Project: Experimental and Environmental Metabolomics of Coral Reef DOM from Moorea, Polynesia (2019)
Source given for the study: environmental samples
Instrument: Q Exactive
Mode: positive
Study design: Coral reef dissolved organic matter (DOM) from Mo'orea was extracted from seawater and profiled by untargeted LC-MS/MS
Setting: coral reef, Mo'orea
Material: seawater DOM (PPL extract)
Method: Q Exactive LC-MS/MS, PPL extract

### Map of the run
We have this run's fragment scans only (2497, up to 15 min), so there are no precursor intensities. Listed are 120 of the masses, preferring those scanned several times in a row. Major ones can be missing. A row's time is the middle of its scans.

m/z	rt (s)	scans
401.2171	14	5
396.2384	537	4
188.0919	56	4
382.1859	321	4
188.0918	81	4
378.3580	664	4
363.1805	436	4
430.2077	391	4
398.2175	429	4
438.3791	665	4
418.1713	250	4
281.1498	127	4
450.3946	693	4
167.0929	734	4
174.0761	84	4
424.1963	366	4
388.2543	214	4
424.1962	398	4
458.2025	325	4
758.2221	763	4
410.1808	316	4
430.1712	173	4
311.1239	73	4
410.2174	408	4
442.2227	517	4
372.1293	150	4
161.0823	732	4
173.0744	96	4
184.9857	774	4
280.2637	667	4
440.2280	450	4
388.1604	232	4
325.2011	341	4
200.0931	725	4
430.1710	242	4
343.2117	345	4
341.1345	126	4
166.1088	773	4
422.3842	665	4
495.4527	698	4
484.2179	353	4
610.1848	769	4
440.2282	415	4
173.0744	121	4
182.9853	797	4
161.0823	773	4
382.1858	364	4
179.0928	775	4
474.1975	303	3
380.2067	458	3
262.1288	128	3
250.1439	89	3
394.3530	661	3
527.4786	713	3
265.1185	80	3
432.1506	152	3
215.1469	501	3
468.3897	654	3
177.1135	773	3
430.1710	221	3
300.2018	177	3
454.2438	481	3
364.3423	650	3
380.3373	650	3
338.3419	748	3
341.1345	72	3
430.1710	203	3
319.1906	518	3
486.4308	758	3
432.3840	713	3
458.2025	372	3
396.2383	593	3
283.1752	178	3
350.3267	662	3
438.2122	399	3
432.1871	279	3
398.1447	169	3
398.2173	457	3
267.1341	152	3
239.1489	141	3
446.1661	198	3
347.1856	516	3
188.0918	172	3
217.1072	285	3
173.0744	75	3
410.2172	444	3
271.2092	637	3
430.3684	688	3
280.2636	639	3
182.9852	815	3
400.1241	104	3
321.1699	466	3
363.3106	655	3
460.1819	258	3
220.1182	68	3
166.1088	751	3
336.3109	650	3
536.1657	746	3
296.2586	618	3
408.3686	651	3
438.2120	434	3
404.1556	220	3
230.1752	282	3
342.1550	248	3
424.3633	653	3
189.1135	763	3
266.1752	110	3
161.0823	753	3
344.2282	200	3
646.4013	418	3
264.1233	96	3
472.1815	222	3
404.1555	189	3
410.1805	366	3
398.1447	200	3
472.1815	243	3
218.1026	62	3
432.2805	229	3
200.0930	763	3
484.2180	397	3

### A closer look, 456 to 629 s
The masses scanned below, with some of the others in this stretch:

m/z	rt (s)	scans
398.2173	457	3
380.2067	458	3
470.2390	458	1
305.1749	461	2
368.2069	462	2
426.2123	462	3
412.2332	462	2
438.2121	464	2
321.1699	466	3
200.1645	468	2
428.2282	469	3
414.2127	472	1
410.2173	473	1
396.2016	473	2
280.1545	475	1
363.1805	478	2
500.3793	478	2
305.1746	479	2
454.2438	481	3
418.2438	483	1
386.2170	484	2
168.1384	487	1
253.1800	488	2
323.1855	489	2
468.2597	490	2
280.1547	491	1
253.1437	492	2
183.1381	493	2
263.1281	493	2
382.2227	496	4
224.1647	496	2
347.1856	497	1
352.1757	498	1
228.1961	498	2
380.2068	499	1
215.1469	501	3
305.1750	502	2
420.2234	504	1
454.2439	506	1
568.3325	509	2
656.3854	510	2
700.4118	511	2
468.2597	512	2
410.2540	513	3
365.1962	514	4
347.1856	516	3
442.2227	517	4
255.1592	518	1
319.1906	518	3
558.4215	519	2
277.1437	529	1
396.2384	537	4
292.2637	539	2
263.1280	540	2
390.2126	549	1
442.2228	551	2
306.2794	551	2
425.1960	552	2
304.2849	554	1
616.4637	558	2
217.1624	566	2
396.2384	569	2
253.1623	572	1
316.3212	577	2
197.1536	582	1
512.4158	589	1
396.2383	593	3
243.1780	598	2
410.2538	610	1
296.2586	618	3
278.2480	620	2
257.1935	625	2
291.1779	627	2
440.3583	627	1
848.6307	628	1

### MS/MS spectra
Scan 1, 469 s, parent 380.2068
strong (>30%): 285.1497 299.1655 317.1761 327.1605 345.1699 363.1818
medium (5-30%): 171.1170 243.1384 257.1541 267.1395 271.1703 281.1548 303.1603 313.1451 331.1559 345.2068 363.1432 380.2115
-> Likely formula C20H26O6 ([M+NH4]+, ion C20H30NO6+). Confidence 0.98.
Peaks: 171.1170 C13H15+ | 243.1384 C16H19O2+ | 257.1541 C17H21O2+ | 271.1703 C18H23O2+ | 281.1548 C19H21O2+ | 285.1497 C18H21O3+ | 303.1603 C18H23O4+ | 345.1699 C20H25O5+ | 380.2115 C20H30NO6+ precursor

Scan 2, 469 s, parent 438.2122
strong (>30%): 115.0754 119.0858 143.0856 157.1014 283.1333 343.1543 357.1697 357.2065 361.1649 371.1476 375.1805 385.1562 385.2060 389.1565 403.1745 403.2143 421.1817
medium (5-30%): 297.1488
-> Likely formula C22H28O8 ([M+NH4]+, ion C22H32NO8+). Confidence 0.94.
Peaks: 115.0754 C6H11O2+ | 119.0858 C9H11+ | 143.0856 C11H11+ | 157.1014 C12H13+ | 297.1488 C19H21O3+ | 343.1543 C20H23O5+ | 357.1697 C21H25O5+ | 361.1649 C20H25O6+ | 375.1805 C21H27O6+ | 403.1745 C22H27O7+

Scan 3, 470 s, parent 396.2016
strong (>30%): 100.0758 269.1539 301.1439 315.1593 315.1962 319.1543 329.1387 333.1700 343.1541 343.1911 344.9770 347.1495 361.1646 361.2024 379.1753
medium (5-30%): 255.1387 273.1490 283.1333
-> The ion is C20H30NO7+. Confidence 1.00.
Peaks: 255.1387 C17H19O2+ | 269.1539 C18H21O2+ | 273.1490 C17H21O3+ | 283.1333 C18H19O3+ | 301.1439 C18H21O4+ | 315.1593 C19H23O4+ | 319.1543 C18H23O5+ | 329.1387 C19H21O5+ | 333.1700 C19H25O5+ | 343.1541 C20H23O5+ | 347.1495 C19H23O6+ | 361.1646 C20H25O6+ | 379.1753 C20H27O7+

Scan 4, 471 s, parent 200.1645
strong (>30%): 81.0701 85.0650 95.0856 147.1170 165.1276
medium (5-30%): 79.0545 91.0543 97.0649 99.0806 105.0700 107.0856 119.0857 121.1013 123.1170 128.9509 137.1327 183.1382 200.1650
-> The ion is C11H22NO2+. Confidence 0.96.
Peaks: 79.0545 C6H7+ | 81.0701 C6H9+ | 85.0650 C5H9O+ | 91.0543 C7H7+ | 95.0856 C7H11+ | 97.0649 C6H9O+ | 99.0806 C6H11O+ | 105.0700 C8H9+ | 107.0856 C8H11+ | 119.0857 C9H11+ | 121.1013 C9H13+ | 123.1170 C9H15+ | 137.1327 C10H17+ | 147.1170 C11H15+ | 165.1276 C11H17O+ | 183.1382 C11H19O2+ | 200.1650 C11H22NO2+ precursor

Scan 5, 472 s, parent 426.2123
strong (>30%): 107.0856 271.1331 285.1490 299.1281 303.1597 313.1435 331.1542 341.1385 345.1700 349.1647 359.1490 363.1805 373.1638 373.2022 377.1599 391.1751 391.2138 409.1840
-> Likely formula C21H28O8 ([M+NH4]+, ion C21H32NO8+). Confidence 0.99.
Peaks: 107.0856 C8H11+ | 285.1490 C18H21O3+ | 299.1281 C18H19O4+ | 303.1597 C18H23O4+ | 313.1435 C19H21O4+ | 331.1542 C19H23O5+ | 341.1385 C20H21O5+ | 345.1700 C20H25O5+ | 349.1647 C19H25O6+ | 359.1490 C20H23O6+ | 363.1805 C20H27O6+ | 377.1599 C20H25O7+ | 391.1751 C21H27O7+

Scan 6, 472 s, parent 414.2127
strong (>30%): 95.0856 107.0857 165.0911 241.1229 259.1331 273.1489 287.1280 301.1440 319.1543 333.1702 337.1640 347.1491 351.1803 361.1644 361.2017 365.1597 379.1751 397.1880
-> Likely formula C20H28O8 ([M+NH4]+, ion C20H32NO8+). Confidence 0.95.
Peaks: 95.0856 C7H11+ | 107.0857 C8H11+ | 165.0911 C10H13O2+ | 273.1489 C17H21O3+ | 287.1280 C17H19O4+ | 301.1440 C18H21O4+ | 319.1543 C18H23O5+ | 333.1702 C19H25O5+ | 337.1640 C18H25O6+ | 347.1491 C19H23O6+ | 351.1803 C19H27O6+ | 361.1644 C20H25O6+ | 365.1597 C19H25O7+ | 379.1751 C20H27O7+

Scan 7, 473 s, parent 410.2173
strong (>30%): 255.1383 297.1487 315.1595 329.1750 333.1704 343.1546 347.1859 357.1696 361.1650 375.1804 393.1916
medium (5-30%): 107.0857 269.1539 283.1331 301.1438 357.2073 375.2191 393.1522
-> Likely formula C21H28O7 ([M+NH4]+, ion C21H32NO7+). Confidence 0.97.
Peaks: 107.0857 C8H11+ | 269.1539 C18H21O2+ | 283.1331 C18H19O3+ | 297.1487 C19H21O3+ | 301.1438 C18H21O4+ | 315.1595 C19H23O4+ | 329.1750 C20H25O4+ | 333.1704 C19H25O5+ | 343.1546 C20H23O5+ | 347.1859 C20H27O5+ | 357.1696 C21H25O5+ | 361.1650 C20H25O6+ | 375.1804 C21H27O6+ | 393.1916 C21H29O7+

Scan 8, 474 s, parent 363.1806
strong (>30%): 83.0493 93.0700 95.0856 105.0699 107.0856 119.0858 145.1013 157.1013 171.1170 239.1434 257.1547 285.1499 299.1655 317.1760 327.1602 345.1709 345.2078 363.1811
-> Likely formula C20H26O6 ([M+H]+, ion C20H27O6+). Confidence 0.92.
Peaks: 83.0493 C5H7O+ | 93.0700 C7H9+ | 95.0856 C7H11+ | 105.0699 C8H9+ | 107.0856 C8H11+ | 119.0858 C9H11+ | 145.1013 C11H13+ | 157.1013 C12H13+ | 171.1170 C13H15+ | 239.1434 C17H19O+ | 257.1547 C17H21O2+ | 317.1760 C19H25O4+ | 327.1602 C20H23O4+ | 345.1709 C20H25O5+ | 363.1811 C20H27O6+ precursor

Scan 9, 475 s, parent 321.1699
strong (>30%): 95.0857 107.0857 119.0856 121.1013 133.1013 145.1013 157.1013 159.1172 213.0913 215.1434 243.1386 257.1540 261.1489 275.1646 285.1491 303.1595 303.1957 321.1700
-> Likely formula C18H24O5 ([M+H]+, ion C18H25O5+). Confidence 0.89.
Peaks: 95.0857 C7H11+ | 107.0857 C8H11+ | 119.0856 C9H11+ | 121.1013 C9H13+ | 133.1013 C10H13+ | 145.1013 C11H13+ | 157.1013 C12H13+ | 159.1172 C12H15+ | 215.1434 C15H19O+ | 243.1386 C16H19O2+ | 257.1540 C17H21O2+ | 261.1489 C16H21O3+ | 275.1646 C17H23O3+ | 285.1491 C18H21O3+ | 303.1595 C18H23O4+ | 321.1700 C18H25O5+ precursor

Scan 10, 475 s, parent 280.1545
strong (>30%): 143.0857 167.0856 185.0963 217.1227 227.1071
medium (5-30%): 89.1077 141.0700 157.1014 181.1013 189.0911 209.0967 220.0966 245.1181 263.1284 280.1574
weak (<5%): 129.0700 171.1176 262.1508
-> The ion is C15H22NO4+. Confidence 1.00.
Peaks: 129.0700 C10H9+ | 141.0700 C11H9+ | 143.0857 C11H11+ | 157.1014 C12H13+ | 167.0856 C13H11+ | 171.1176 C13H15+ | 181.1013 C14H13+ | 185.0963 C13H13O+ | 189.0911 C12H13O2+ | 209.0967 C15H13O+ | 217.1227 C14H17O2+ | 220.0966 C12H14NO3+ | 227.1071 C15H15O2+ | 245.1181 C15H17O3+ | 263.1284 C15H19O4+ | 280.1574 C15H22NO4+ precursor

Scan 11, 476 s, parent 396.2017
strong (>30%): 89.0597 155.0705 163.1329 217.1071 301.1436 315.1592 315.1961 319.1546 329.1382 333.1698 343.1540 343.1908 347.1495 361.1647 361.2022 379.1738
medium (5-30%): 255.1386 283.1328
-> Likely formula C20H26O7 ([M+NH4]+, ion C20H30NO7+). Confidence 0.95.
Peaks: 89.0597 C4H9O2+ | 155.0705 C8H11O3+ | 163.1329 C8H19O3+ | 217.1071 C10H17O5+ | 255.1386 C17H19O2+ | 283.1328 C18H19O3+ | 301.1436 C18H21O4+ | 315.1592 C19H23O4+ | 319.1546 C18H23O5+ | 329.1382 C19H21O5+ | 333.1698 C19H25O5+ | 343.1540 C20H23O5+ | 347.1495 C19H23O6+ | 361.1647 C20H25O6+

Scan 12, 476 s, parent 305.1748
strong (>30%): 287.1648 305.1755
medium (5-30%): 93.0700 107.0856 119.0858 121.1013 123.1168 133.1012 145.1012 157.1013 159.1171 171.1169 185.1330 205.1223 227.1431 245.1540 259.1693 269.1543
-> Level 3: related to the [M+H]+ ion of parthenolide, C=C1C(=O)OC2C1CCC(C)=CCCC1(C)OC21, with +C3H4O (+56.0262 Da). Likely C18H24O4, observed as [M+H]+. The formula is firmer than the structure.
Peaks: 93.0700 C7H9+ | 107.0856 C8H11+ | 119.0858 C9H11+ | 121.1013 C9H13+ | 133.1012 C10H13+ | 145.1012 C11H13+ | 157.1013 C12H13+ | 159.1171 C12H15+ | 171.1169 C13H15+ | 185.1330 C14H17+ | 227.1431 C16H19O+ | 245.1540 C16H21O2+ | 259.1693 C17H23O2+ | 269.1543 C18H21O2+ | 287.1648 C18H23O3+ | 305.1755 C18H25O4+ precursor

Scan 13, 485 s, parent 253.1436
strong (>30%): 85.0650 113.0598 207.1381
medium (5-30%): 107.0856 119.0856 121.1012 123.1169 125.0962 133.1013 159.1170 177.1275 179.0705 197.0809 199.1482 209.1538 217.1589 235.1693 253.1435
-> Likely formula C14H20O4 ([M+H]+, ion C14H21O4+). Confidence 0.92.
Peaks: 85.0650 C5H9O+ | 107.0856 C8H11+ | 113.0598 C6H9O2+ | 119.0856 C9H11+ | 121.1012 C9H13+ | 123.1169 C9H15+ | 125.0962 C8H13O+ | 133.1013 C10H13+ | 159.1170 C12H15+ | 177.1275 C12H17O+ | 179.0705 C10H11O3+ | 197.0809 C10H13O4+ | 207.1381 C13H19O2+ | 209.1538 C13H21O2+ | 253.1435 C14H21O4+ precursor

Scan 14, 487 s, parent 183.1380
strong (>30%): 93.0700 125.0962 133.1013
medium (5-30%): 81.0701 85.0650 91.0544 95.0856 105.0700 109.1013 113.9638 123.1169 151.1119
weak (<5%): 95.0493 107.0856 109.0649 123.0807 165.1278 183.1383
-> The ion is C11H19O2+. Confidence 1.00.
Peaks: 81.0701 C6H9+ | 85.0650 C5H9O+ | 91.0544 C7H7+ | 93.0700 C7H9+ | 95.0856 C7H11+ | 105.0700 C8H9+ | 107.0856 C8H11+ | 109.1013 C8H13+ | 123.1169 C9H15+ | 125.0962 C8H13O+ | 133.1013 C10H13+ | 151.1119 C10H15O+ | 183.1383 C11H19O2+ precursor

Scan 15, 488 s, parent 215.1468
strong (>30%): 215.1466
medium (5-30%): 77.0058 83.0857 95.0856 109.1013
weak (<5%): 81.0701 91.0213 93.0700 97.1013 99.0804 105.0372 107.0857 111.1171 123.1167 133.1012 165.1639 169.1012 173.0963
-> Likely formula C12H22OS ([M+H]+, ion C12H23OS+). Confidence 0.91.
Peaks: 77.0058 C2H5OS+ | 81.0701 C6H9+ | 83.0857 C6H11+ | 91.0213 C3H7OS+ | 93.0700 C7H9+ | 95.0856 C7H11+ | 97.1013 C7H13+ | 99.0804 C6H11O+ | 105.0372 C4H9OS+ | 107.0857 C8H11+ | 109.1013 C8H13+ | 111.1171 C8H15+ | 123.1167 C9H15+ | 133.1012 C10H13+ | 165.1639 C12H21+ | 215.1466 C12H23OS+ precursor

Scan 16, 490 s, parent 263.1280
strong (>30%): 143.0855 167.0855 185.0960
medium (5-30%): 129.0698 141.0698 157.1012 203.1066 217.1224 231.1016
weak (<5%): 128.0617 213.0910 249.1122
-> The ion is C15H19O4+. Confidence 1.00.
Peaks: 129.0698 C10H9+ | 141.0698 C11H9+ | 143.0855 C11H11+ | 157.1012 C12H13+ | 167.0855 C13H11+ | 185.0960 C13H13O+ | 203.1066 C13H15O2+ | 217.1224 C14H17O2+ | 231.1016 C14H15O3+ | 249.1122 C14H17O4+

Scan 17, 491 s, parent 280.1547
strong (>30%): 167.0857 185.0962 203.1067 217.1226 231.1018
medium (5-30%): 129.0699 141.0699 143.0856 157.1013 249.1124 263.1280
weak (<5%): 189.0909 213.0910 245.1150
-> The ion is C15H22NO4+. Confidence 1.00.
Peaks: 129.0699 C10H9+ | 141.0699 C11H9+ | 143.0856 C11H11+ | 157.1013 C12H13+ | 167.0857 C13H11+ | 185.0962 C13H13O+ | 203.1067 C13H15O2+ | 217.1226 C14H17O2+ | 231.1018 C14H15O3+ | 249.1124 C14H17O4+ | 263.1280 C15H19O4+

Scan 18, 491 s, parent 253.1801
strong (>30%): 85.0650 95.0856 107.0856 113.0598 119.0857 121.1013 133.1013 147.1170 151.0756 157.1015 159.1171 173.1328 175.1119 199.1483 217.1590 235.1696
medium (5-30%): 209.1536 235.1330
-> The ion is C15H25O3+. Confidence 1.00.
Peaks: 85.0650 C5H9O+ | 95.0856 C7H11+ | 107.0856 C8H11+ | 113.0598 C6H9O2+ | 119.0857 C9H11+ | 121.1013 C9H13+ | 133.1013 C10H13+ | 147.1170 C11H15+ | 151.0756 C9H11O2+ | 157.1015 C12H13+ | 159.1171 C12H15+ | 173.1328 C13H17+ | 175.1119 C12H15O+ | 199.1483 C15H19+ | 209.1536 C13H21O2+ | 217.1590 C15H21O+ | 235.1696 C15H23O2+

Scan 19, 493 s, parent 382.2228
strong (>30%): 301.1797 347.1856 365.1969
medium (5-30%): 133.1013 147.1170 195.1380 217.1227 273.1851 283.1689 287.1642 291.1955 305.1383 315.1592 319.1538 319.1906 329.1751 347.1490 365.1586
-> Likely formula C20H28O6 ([M+NH4]+, ion C20H32NO6+). Confidence 0.98.
Peaks: 133.1013 C10H13+ | 147.1170 C11H15+ | 195.1380 C12H19O2+ | 217.1227 C14H17O2+ | 273.1851 C18H25O2+ | 283.1689 C19H23O2+ | 287.1642 C18H23O3+ | 291.1955 C18H27O3+ | 301.1797 C19H25O3+ | 305.1383 C17H21O5+ | 315.1592 C19H23O4+ | 319.1538 C18H23O5+ | 319.1906 C19H27O4+ | 329.1751 C20H25O4+ | 347.1856 C20H27O5+ | 365.1969 C20H29O6+

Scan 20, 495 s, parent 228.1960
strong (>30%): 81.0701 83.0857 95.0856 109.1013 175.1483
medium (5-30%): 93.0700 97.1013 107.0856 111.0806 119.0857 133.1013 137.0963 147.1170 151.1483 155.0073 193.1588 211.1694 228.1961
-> The ion is C13H26NO2+. Confidence 1.00.
Peaks: 81.0701 C6H9+ | 83.0857 C6H11+ | 93.0700 C7H9+ | 95.0856 C7H11+ | 97.1013 C7H13+ | 107.0856 C8H11+ | 109.1013 C8H13+ | 111.0806 C7H11O+ | 119.0857 C9H11+ | 133.1013 C10H13+ | 147.1170 C11H15+ | 151.1483 C11H19+ | 175.1483 C13H19+ | 193.1588 C13H21O+ | 211.1694 C13H23O2+ | 228.1961 C13H26NO2+ precursor

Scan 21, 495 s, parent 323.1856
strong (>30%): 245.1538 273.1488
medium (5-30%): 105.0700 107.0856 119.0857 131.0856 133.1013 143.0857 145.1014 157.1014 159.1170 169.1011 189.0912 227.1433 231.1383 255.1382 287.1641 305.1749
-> Likely formula C18H26O5 ([M+H]+, ion C18H27O5+). Confidence 0.90.
Peaks: 105.0700 C8H9+ | 107.0856 C8H11+ | 119.0857 C9H11+ | 131.0856 C10H11+ | 133.1013 C10H13+ | 143.0857 C11H11+ | 145.1014 C11H13+ | 157.1014 C12H13+ | 159.1170 C12H15+ | 169.1011 C13H13+ | 189.0912 C12H13O2+ | 227.1433 C16H19O+ | 231.1383 C15H19O2+ | 245.1538 C16H21O2+ | 255.1382 C17H19O2+ | 273.1488 C17H21O3+ | 287.1641 C18H23O3+ | 305.1749 C18H25O4+

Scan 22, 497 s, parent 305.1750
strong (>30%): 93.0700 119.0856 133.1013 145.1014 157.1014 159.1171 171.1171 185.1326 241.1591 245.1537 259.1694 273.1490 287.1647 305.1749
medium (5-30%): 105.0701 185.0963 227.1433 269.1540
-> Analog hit: Damsin | C=C1C(=O)OC2C1CCC(C)C1CCC(=O)C12C | [M+H]+ | delta +56.0262 | +C3H4O. Likely C18H24O4, observed as [M+H]+. The formula is firmer than the structure.
Peaks: 93.0700 C7H9+ | 105.0701 C8H9+ | 119.0856 C9H11+ | 133.1013 C10H13+ | 145.1014 C11H13+ | 157.1014 C12H13+ | 159.1171 C12H15+ | 171.1171 C13H15+ | 185.0963 C13H13O+ | 185.1326 C14H17+ | 227.1433 C16H19O+ | 241.1591 C17H21O+ | 245.1537 C16H21O2+ | 259.1694 C17H23O2+ | 269.1540 C18H21O2+ | 287.1647 C18H23O3+ | 305.1749 C18H25O4+ precursor

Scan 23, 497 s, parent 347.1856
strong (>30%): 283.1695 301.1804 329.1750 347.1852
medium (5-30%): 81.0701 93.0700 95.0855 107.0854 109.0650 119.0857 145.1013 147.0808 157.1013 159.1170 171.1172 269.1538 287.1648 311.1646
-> The ion is C20H27O5+. Confidence 1.00.
Peaks: 81.0701 C6H9+ | 93.0700 C7H9+ | 95.0855 C7H11+ | 107.0854 C8H11+ | 109.0650 C7H9O+ | 119.0857 C9H11+ | 145.1013 C11H13+ | 147.0808 C10H11O+ | 157.1013 C12H13+ | 159.1170 C12H15+ | 171.1172 C13H15+ | 269.1538 C18H21O2+ | 283.1695 C19H23O2+ | 287.1648 C18H23O3+ | 301.1804 C19H25O3+ | 311.1646 C20H23O3+ | 329.1750 C20H25O4+ | 347.1852 C20H27O5+ precursor

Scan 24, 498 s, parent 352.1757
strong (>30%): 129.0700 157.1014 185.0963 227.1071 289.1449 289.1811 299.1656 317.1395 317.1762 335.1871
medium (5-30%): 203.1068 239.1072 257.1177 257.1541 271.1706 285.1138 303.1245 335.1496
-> Likely formula C18H22O6 ([M+NH4]+, ion C18H26NO6+). Confidence 0.95.
Peaks: 129.0700 C10H9+ | 157.1014 C12H13+ | 185.0963 C13H13O+ | 203.1068 C13H15O2+ | 227.1071 C15H15O2+ | 239.1072 C16H15O2+ | 257.1177 C16H17O3+ | 257.1541 C17H21O2+ | 317.1395 C18H21O5+ | 335.1496 C18H23O6+

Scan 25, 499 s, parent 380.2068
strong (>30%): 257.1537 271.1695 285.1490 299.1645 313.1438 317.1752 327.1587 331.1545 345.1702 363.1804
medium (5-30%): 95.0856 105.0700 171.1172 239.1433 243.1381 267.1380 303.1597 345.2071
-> Likely formula C20H26O6 ([M+NH4]+, ion C20H30NO6+). Confidence 0.95.
Peaks: 95.0856 C7H11+ | 105.0700 C8H9+ | 171.1172 C13H15+ | 239.1433 C17H19O+ | 243.1381 C16H19O2+ | 257.1537 C17H21O2+ | 267.1380 C18H19O2+ | 271.1695 C18H23O2+ | 285.1490 C18H21O3+ | 299.1645 C19H23O3+ | 303.1597 C18H23O4+ | 313.1438 C19H21O4+ | 317.1752 C19H25O4+ | 327.1587 C20H23O4+ | 331.1545 C19H23O5+ | 345.1702 C20H25O5+ | 363.1804 C20H27O6+

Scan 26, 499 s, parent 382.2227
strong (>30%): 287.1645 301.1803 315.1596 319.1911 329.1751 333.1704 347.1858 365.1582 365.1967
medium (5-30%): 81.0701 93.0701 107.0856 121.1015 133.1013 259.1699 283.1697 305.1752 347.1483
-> Likely formula C20H28O6 ([M+NH4]+, ion C20H32NO6+). Confidence 0.96.
Peaks: 81.0701 C6H9+ | 93.0701 C7H9+ | 107.0856 C8H11+ | 121.1015 C9H13+ | 133.1013 C10H13+ | 259.1699 C17H23O2+ | 283.1697 C19H23O2+ | 287.1645 C18H23O3+ | 301.1803 C19H25O3+ | 305.1752 C18H25O4+ | 315.1596 C19H23O4+ | 319.1911 C19H27O4+ | 329.1751 C20H25O4+ | 333.1704 C19H25O5+ | 347.1858 C20H27O5+ | 365.1967 C20H29O6+

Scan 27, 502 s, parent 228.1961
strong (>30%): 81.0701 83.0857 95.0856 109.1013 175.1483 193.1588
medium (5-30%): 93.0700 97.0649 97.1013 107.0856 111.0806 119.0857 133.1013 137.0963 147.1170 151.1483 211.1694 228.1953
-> The ion is C13H26NO2+. Confidence 1.00.
Peaks: 81.0701 C6H9+ | 83.0857 C6H11+ | 93.0700 C7H9+ | 95.0856 C7H11+ | 97.0649 C6H9O+ | 97.1013 C7H13+ | 107.0856 C8H11+ | 109.1013 C8H13+ | 111.0806 C7H11O+ | 119.0857 C9H11+ | 133.1013 C10H13+ | 147.1170 C11H15+ | 151.1483 C11H19+ | 175.1483 C13H19+ | 193.1588 C13H21O+ | 211.1694 C13H23O2+ | 228.1953 C13H26NO2+ precursor

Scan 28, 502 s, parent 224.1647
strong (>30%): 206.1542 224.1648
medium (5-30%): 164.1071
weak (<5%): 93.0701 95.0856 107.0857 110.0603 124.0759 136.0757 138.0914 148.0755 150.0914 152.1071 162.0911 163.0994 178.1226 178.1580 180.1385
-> Likely formula C13H21NO2 ([M+H]+, ion C13H22NO2+). Confidence 0.85.
Peaks: 138.0914 C8H12NO+ | 152.1071 C9H14NO+ | 164.1071 C10H14NO+ | 178.1226 C11H16NO+ | 206.1542 C13H20NO+ | 224.1648 C13H22NO2+ precursor

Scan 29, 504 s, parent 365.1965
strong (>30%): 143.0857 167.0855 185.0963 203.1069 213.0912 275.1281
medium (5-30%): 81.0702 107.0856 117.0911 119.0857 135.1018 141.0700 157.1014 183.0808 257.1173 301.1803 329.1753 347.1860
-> Likely formula C20H28O6 ([M+H]+, ion C20H29O6+). Confidence 0.97.
Peaks: 81.0702 C6H9+ | 107.0856 C8H11+ | 117.0911 C6H13O2+ | 119.0857 C9H11+ | 135.1018 C6H15O3+ | 141.0700 C11H9+ | 143.0857 C11H11+ | 157.1014 C12H13+ | 167.0855 C13H11+ | 183.0808 C13H11O+ | 185.0963 C13H13O+ | 203.1069 C13H15O2+ | 275.1281 C16H19O4+ | 301.1803 C19H25O3+ | 329.1753 C20H25O4+ | 347.1860 C20H27O5+

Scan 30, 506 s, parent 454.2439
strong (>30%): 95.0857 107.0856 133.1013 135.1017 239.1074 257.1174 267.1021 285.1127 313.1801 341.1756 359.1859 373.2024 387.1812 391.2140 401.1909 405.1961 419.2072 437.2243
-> Likely formula C23H32O8 ([M+NH4]+, ion C23H36NO8+). Confidence 0.98.
Peaks: 95.0857 C7H11+ | 107.0856 C8H11+ | 133.1013 C10H13+ | 135.1017 C6H15O3+ | 239.1074 C16H15O2+ | 313.1801 C20H25O3+ | 341.1756 C21H25O4+ | 359.1859 C21H27O5+ | 373.2024 C22H29O5+ | 387.1812 C22H27O6+ | 419.2072 C23H31O7+

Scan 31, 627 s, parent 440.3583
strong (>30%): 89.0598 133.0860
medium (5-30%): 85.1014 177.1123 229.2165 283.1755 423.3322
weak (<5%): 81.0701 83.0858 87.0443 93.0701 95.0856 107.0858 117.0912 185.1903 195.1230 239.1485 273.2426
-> Likely formula C22H46O7 ([M+NH4]+, ion C22H50NO7+). Confidence 0.98. Likely class: Organooxygen compounds.
Peaks: 85.1014 C6H13+ | 89.0598 C4H9O2+ | 133.0860 C6H13O3+ | 177.1123 C8H17O4+ | 229.2165 C14H29O2+ | 283.1755 C12H27O7+ | 423.3322 C22H47O7+
Candidates for C22H46O7 [M+NH4]+, with the chance of each: CCCCCCCCCCOCCOCCOCCOCCOCCOCCO: 0.45 | CC(C)CCCCCCCOCCOCCOCCOCCOCCOCCO: 0.06 | not listed: 0.49

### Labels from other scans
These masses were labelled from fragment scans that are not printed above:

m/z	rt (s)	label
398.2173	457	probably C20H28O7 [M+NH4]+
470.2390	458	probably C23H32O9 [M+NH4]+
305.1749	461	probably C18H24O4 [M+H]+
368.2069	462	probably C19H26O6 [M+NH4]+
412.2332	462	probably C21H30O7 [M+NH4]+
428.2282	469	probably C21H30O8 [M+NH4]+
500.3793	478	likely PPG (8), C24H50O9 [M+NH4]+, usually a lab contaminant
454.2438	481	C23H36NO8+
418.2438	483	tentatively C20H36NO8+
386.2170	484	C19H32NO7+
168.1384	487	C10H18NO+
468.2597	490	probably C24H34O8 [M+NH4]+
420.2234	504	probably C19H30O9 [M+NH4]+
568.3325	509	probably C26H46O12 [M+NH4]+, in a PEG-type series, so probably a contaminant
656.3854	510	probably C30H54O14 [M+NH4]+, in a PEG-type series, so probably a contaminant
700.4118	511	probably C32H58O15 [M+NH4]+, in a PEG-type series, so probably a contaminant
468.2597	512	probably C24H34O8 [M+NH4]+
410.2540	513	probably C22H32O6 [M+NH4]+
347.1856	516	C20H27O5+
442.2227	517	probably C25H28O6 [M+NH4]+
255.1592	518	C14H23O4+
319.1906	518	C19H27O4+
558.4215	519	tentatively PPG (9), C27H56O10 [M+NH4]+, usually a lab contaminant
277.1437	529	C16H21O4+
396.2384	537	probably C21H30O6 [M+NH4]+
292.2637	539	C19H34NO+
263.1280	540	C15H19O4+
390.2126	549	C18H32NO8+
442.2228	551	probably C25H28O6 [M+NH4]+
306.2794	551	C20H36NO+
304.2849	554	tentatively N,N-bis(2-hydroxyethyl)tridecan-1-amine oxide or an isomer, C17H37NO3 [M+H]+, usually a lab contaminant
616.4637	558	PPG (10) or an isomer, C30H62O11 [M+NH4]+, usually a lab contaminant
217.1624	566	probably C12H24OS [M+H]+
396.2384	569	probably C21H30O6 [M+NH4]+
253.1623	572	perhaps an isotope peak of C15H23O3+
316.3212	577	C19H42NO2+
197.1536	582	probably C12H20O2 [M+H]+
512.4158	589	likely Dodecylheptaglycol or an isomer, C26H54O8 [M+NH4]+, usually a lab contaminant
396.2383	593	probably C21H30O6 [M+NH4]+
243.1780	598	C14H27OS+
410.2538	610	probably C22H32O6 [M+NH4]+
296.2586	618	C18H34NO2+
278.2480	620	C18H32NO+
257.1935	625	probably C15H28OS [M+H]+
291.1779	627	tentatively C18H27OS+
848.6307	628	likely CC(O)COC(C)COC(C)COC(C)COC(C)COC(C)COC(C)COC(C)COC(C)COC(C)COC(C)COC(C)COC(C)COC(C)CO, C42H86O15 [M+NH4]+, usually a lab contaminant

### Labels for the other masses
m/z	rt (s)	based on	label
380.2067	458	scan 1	probably C20H26O6 [M+NH4]+
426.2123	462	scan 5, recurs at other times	probably C21H28O8 [M+NH4]+ (perhaps background, or a peak's tail)
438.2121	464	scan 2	probably C22H28O8 [M+NH4]+
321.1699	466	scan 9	probably C18H24O5 [M+H]+
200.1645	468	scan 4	C11H22NO2+
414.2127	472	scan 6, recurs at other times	probably C20H28O8 [M+NH4]+ (perhaps background, or a peak's tail)
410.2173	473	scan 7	probably C21H28O7 [M+NH4]+
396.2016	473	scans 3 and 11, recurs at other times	probably C20H26O7 [M+NH4]+ (perhaps background, or a peak's tail)
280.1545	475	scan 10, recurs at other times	C15H22NO4+ (perhaps background, or a peak's tail)
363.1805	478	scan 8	probably C20H26O6 [M+H]+
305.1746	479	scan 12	probably C18H24O4 [M+H]+
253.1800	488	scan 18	C15H25O3+
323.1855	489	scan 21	probably C18H26O5 [M+H]+
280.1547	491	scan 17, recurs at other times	C15H22NO4+ (perhaps background, or a peak's tail)
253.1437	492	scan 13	probably C14H20O4 [M+H]+
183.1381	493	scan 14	C11H19O2+
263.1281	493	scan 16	C15H19O4+
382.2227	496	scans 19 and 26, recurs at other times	probably C20H28O6 [M+NH4]+ (perhaps background, or a peak's tail)
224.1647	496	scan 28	probably C13H21NO2 [M+H]+
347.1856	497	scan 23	C20H27O5+
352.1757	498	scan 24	probably C18H22O6 [M+NH4]+
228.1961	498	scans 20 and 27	C13H26NO2+
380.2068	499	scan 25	probably C20H26O6 [M+NH4]+
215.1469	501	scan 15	probably C12H22OS [M+H]+
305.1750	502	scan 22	probably C18H24O4 [M+H]+
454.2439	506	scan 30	probably C23H32O8 [M+NH4]+
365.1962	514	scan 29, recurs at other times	probably C20H28O6 [M+H]+ (perhaps background, or a peak's tail)
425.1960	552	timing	probably [M+H]+ of the molecule that gives 442.2228 (C25H28O6)
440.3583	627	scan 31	probably C22H46O7 [M+NH4]+

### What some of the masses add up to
- At 551 s, 2 masses probably come from one molecule, C25H28O6: 442.2228 [M+NH4]+ and 425.1960 [M+H]+.